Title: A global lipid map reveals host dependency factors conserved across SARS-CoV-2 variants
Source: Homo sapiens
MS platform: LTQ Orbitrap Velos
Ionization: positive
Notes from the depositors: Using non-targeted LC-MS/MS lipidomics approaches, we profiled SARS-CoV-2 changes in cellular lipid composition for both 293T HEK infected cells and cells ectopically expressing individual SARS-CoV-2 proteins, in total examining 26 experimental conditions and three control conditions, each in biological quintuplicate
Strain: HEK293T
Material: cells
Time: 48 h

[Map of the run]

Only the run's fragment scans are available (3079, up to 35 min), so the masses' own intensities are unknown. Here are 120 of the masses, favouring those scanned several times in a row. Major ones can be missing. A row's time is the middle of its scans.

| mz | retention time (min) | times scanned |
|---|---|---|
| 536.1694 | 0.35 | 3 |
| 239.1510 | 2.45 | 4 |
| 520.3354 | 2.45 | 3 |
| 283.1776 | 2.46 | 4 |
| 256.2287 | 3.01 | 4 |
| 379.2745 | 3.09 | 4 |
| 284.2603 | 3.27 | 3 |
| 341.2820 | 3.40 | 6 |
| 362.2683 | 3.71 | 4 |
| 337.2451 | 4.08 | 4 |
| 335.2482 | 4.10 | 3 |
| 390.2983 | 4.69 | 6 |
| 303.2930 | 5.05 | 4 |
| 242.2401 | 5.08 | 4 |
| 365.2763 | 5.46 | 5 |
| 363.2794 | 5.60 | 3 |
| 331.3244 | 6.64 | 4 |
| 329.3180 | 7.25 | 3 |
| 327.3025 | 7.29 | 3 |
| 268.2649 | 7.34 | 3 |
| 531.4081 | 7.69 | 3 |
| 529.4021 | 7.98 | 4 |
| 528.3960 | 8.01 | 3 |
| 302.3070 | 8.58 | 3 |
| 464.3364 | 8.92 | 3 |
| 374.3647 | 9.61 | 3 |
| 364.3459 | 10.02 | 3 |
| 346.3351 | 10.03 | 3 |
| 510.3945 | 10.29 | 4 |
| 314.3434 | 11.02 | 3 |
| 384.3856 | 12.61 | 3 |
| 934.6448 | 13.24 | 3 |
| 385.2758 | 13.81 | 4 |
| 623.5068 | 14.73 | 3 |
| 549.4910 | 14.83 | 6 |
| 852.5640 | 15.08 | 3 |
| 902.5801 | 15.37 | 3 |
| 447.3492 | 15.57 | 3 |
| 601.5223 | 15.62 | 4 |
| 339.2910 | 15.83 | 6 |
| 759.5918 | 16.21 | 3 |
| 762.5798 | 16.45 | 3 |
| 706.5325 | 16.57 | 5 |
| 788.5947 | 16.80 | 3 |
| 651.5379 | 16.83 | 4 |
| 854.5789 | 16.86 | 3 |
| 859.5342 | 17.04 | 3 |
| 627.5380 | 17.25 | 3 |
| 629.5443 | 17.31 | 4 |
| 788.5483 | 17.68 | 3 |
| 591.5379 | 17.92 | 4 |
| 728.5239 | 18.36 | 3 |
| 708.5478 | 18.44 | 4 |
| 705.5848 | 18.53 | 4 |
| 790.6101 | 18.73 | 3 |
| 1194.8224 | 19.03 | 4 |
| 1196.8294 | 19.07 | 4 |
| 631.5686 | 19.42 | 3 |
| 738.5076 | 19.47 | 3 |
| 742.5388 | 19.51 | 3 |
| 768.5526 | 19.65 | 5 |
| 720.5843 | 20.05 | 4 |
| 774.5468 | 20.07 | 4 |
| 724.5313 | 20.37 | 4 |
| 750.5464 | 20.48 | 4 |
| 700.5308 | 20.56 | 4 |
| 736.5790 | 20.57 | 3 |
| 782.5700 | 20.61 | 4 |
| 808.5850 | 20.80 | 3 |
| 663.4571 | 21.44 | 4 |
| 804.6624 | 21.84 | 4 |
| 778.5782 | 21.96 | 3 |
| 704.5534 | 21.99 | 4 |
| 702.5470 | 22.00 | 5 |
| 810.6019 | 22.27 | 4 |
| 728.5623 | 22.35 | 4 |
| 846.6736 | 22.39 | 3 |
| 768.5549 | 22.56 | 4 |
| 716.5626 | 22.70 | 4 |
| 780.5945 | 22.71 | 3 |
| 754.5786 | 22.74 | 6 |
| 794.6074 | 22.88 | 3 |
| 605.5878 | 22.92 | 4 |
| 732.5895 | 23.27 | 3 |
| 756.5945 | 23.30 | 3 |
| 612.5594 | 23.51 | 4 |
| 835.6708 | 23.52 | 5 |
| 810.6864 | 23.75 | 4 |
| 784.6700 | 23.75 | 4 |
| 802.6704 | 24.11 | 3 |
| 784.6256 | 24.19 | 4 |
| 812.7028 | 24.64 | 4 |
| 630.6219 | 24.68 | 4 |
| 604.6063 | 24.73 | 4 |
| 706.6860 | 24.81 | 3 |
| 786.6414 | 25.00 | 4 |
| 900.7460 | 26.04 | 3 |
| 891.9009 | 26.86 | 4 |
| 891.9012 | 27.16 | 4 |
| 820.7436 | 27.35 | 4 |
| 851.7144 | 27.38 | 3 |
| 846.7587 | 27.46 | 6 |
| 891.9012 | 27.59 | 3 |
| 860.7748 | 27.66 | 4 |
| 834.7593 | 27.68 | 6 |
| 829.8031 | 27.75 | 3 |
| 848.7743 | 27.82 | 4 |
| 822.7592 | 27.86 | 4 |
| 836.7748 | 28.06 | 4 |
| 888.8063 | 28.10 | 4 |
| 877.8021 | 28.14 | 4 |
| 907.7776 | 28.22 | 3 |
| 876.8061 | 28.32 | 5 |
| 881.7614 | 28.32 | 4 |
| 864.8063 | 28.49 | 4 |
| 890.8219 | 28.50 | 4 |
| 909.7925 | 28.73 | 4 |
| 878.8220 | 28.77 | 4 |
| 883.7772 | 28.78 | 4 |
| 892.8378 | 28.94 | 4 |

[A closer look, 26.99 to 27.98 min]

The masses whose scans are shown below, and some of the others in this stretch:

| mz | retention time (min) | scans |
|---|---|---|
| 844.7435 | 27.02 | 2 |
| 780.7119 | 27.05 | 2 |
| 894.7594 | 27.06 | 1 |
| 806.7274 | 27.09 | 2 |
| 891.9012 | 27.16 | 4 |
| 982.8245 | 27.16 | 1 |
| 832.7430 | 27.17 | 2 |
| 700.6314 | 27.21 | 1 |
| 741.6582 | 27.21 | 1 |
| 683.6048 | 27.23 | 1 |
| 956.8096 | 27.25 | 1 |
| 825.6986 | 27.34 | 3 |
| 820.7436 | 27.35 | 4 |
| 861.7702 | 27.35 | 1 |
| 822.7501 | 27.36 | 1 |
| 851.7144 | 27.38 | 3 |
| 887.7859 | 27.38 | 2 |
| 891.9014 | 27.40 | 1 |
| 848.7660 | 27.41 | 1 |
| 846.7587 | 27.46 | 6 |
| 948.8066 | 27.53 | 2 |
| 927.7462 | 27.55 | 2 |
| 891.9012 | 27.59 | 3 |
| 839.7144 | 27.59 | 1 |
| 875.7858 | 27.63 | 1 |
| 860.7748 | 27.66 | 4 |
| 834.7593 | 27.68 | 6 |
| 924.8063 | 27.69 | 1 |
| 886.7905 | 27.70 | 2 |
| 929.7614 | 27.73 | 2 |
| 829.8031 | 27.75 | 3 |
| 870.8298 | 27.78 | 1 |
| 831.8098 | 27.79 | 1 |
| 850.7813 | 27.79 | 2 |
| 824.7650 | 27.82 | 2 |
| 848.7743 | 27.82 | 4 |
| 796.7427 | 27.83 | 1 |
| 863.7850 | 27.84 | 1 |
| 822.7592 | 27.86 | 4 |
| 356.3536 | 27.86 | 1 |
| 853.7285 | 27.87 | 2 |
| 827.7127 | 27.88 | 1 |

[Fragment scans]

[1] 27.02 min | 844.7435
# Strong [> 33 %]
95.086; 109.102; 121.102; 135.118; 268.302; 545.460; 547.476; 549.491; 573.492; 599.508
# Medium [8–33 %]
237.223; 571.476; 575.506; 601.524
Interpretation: Composition C53H98NO6+; not identified further. (p = 1.00).
Peak formulas, by exact mass:
  95.086 = C7H11+
  109.102 = C8H13+
  121.102 = C9H13+
  135.118 = C10H15+
  237.223 = C16H29O+
  268.302 = C18H38N+
  545.460 = C35H61O4+
  547.476 = C35H63O4+
  549.491 = C35H65O4+
  571.476 = C37H63O4+
  573.492 = C37H65O4+
  575.506 = C37H67O4+
  599.508 = C39H67O4+
  601.524 = C39H69O4+

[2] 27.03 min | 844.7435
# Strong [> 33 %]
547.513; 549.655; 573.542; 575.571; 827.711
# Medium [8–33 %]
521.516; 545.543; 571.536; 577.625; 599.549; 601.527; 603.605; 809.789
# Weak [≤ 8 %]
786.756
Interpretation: Tentative composition C53H98NO6+.

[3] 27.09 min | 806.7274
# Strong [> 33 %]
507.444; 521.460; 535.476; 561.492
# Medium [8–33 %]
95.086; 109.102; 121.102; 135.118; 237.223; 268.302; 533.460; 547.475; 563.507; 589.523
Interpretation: Lipid: TG 47:2 (C50H92O6, [M+NH4]+).
Peak formulas, by exact mass:
  95.086 = C7H11+
  109.102 = C8H13+
  121.102 = C9H13+
  135.118 = C10H15+
  237.223 = C16H29O+
  268.302 = C18H38N+
  507.444 = C32H59O4+
  521.460 = C33H61O4+
  533.460 = C34H61O4+
  535.476 = C34H63O4+
  547.475 = C35H63O4+
  561.492 = C36H65O4+
  563.507 = C36H67O4+
  589.523 = C38H69O4+

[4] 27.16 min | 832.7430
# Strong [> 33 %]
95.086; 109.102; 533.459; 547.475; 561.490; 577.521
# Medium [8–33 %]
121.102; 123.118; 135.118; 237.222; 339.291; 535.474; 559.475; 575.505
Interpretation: [M+NH4]+ of TG 49:3, C52H94O6 (rule-based lipid annotation). Only the total of carbons and double bonds is known.
Peak formulas, by exact mass:
  95.086 = C7H11+
  109.102 = C8H13+
  121.102 = C9H13+
  123.118 = C9H15+
  135.118 = C10H15+
  237.222 = C16H29O+
  339.291 = C21H39O3+
  533.459 = C34H61O4+
  535.474 = C34H63O4+
  547.475 = C35H63O4+
  559.475 = C36H63O4+
  561.490 = C36H65O4+
  575.505 = C37H67O4+
  577.521 = C37H69O4+

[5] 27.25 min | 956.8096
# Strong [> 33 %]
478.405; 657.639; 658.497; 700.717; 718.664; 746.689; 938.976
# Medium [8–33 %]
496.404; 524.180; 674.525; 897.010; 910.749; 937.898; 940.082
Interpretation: Tentative composition C63H106NO5+. This ion alone may not settle the call.

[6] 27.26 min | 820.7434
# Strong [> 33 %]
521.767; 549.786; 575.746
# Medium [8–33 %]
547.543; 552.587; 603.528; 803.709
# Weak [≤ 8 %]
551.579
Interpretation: Tentative composition C51H98NO6+. This scan alone may not settle the call. Some main peaks are unassigned, so the spectrum may be mixed.

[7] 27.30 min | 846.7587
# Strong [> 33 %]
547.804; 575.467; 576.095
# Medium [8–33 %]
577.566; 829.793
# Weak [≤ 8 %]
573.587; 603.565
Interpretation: Composition C53H100NO6+; not identified further. This scan alone may not settle the call. Some main peaks are unassigned, so the spectrum may be mixed.

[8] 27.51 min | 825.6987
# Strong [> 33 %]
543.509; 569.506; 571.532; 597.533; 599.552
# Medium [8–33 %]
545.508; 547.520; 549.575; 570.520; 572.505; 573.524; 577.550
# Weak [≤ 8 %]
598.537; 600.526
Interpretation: Composition C51H94NaO6+; not identified further. This scan alone may not settle the call.

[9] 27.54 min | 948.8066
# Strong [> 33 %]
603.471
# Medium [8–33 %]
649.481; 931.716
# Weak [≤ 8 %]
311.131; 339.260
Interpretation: Composition C61H106NO6+; not identified further. This scan alone may not settle the call. Some main peaks are unassigned, so the spectrum may be mixed.

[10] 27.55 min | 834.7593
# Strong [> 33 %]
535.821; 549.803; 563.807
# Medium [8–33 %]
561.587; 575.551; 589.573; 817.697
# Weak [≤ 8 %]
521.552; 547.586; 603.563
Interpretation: Tentative composition C52H100NO6+. Some main peaks are unassigned, so the spectrum may be mixed.

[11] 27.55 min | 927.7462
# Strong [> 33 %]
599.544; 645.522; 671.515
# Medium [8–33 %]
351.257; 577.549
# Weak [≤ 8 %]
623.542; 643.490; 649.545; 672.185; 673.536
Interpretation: Composition C59H100NaO6+; not identified further. This scan alone may not settle the call.

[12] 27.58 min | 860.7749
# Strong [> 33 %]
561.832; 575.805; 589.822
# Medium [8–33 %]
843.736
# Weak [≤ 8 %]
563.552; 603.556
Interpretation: Tentative composition C54H102NO6+. This scan alone may not settle the call. Some main peaks are unassigned, so the spectrum may be mixed.

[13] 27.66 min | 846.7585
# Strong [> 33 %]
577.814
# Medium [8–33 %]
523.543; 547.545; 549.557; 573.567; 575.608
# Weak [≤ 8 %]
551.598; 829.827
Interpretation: Tentative composition C53H100NO6+. Some main peaks are unassigned, so the spectrum may be mixed.

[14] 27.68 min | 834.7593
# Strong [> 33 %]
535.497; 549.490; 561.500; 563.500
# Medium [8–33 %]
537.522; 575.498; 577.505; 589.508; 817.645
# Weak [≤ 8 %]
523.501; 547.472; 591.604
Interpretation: Composition C52H100NO6+; not identified further.

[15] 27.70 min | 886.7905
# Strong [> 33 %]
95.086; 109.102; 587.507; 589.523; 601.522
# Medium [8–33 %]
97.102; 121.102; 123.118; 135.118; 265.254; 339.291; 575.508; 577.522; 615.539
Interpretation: Lipid: TG 53:4 (C56H100O6, [M+NH4]+).
Peak formulas, by exact mass:
  95.086 = C7H11+
  97.102 = C7H13+
  109.102 = C8H13+
  121.102 = C9H13+
  123.118 = C9H15+
  135.118 = C10H15+
  265.254 = C18H33O+
  339.291 = C21H39O3+
  575.508 = C37H67O4+
  577.522 = C37H69O4+
  587.507 = C38H67O4+
  589.523 = C38H69O4+
  601.522 = C39H69O4+
  615.539 = C40H71O4+

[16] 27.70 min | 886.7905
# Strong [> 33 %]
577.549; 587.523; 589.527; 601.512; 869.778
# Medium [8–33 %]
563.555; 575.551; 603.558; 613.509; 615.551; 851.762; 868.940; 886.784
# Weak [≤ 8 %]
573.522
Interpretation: Tentative composition C56H104NO6+.

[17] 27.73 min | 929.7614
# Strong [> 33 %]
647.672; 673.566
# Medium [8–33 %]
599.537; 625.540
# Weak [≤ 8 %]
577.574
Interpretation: Composition C59H102NaO6+; not identified further. This scan alone may not settle the call.

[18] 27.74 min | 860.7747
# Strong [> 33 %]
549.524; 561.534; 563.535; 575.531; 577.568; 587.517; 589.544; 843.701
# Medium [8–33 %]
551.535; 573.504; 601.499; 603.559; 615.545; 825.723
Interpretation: Tentative composition C54H102NO6+.

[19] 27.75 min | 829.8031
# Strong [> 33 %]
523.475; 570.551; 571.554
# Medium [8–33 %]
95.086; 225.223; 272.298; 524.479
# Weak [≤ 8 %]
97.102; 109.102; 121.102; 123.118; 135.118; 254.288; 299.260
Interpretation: Low-mass fragments fit 109.102 C8H13+, 95.086 C7H11+. No confident formula. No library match.

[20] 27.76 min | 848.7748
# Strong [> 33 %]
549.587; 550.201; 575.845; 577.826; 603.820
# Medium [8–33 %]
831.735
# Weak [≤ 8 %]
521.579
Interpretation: Tentative composition C53H102NO6+. Some main peaks are unassigned, so the spectrum may be mixed.

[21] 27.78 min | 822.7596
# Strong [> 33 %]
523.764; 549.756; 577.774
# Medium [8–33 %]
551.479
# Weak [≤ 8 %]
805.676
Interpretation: Composition C51H100NO6+; not identified further. This scan alone may not settle the call. Some main peaks are unassigned, so the spectrum may be mixed.

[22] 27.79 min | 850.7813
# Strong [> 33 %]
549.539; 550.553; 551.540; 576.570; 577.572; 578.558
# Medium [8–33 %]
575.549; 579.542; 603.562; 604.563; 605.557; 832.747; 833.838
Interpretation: Tentative composition C53H102NO6+. The selected precursor is its M+2 isotope peak.

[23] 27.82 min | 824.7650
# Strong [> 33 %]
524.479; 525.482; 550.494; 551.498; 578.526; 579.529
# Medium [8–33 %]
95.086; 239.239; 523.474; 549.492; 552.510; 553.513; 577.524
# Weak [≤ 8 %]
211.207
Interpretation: Tentative composition C51H100NO6+. The selected precursor is its M+2 isotope peak.

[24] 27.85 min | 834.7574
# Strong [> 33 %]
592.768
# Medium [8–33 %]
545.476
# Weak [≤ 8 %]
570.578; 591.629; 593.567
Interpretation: Tentative composition C52H100NO6+. This scan alone may not settle the call.

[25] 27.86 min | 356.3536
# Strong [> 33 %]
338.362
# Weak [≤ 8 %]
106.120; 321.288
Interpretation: Tentative composition C22H46NO2+. Some main peaks are unassigned, so the spectrum may be mixed.

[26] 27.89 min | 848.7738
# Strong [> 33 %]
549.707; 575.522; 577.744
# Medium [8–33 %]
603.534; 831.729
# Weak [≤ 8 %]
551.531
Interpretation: Tentative composition C53H102NO6+.

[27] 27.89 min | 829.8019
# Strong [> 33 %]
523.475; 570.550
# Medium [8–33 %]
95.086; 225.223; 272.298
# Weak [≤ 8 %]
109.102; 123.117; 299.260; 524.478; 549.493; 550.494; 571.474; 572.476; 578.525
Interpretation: Low-mass fragments fit 109.102 C8H13+, 95.086 C7H11+. No confident formula. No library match.

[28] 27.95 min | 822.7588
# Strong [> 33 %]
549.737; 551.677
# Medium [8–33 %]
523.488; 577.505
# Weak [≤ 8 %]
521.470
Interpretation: Tentative composition C51H100NO6+.

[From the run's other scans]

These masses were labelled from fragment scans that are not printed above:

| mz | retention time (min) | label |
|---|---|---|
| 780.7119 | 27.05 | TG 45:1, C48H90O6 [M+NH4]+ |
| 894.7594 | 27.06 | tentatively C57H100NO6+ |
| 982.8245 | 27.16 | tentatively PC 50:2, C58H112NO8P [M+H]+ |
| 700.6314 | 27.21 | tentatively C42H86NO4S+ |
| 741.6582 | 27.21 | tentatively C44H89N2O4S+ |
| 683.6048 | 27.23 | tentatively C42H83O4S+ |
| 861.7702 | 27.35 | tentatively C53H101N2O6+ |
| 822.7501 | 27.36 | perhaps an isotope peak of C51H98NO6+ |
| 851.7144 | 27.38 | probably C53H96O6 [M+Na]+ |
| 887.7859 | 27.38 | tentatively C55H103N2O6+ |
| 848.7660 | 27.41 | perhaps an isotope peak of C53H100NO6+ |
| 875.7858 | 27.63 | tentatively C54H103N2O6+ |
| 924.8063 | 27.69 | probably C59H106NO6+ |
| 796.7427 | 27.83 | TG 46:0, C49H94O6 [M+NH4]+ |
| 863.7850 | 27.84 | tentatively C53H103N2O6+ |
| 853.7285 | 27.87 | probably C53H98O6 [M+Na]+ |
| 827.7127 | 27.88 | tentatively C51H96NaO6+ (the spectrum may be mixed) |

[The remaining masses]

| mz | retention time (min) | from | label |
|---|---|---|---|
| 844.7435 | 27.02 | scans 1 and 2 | C53H98NO6+ |
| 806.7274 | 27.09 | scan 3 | TG 47:2, C50H92O6 [M+NH4]+ |
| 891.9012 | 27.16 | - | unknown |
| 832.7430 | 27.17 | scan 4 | TG 49:3, C52H94O6 [M+NH4]+ |
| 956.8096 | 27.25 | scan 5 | tentatively C63H106NO5+ |
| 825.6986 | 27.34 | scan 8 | probably C51H94NaO6+ |
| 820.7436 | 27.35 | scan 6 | tentatively C51H98NO6+ (the spectrum may be mixed) |
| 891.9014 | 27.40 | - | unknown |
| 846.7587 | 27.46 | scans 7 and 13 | probably C53H100NO6+ (the spectrum may be mixed) |
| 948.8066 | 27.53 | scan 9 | probably C61H106NO6+ (the spectrum may be mixed) |
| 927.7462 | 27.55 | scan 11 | probably C59H100NaO6+ |
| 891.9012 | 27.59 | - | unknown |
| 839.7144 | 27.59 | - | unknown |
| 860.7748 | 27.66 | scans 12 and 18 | tentatively C54H102NO6+ (the spectrum may be mixed) |
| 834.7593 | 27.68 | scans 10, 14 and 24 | tentatively C52H100NO6+ (the spectrum may be mixed) |
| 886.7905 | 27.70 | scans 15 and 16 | TG 53:4, C56H100O6 [M+NH4]+ |
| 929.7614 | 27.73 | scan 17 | probably C59H102NaO6+ |
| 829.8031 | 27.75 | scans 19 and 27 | unknown |
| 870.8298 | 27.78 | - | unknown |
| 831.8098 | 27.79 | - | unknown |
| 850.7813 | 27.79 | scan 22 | perhaps an isotope peak of C53H102NO6+ |
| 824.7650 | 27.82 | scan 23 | perhaps an isotope peak of C51H100NO6+ |
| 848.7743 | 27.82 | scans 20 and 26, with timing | probably [M+NH4]+ of the molecule that gives 853.7285 (C53H98O6) |
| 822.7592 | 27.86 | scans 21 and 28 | probably C51H100NO6+ (the spectrum may be mixed) |
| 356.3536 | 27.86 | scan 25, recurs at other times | tentatively C22H46NO2+ (the spectrum may be mixed) (perhaps background, or a peak's tail) |

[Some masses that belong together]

- At 27.87 min, 2 masses probably come from one molecule, C53H98O6: 853.7285 [M+Na]+ and 848.7743 [M+NH4]+.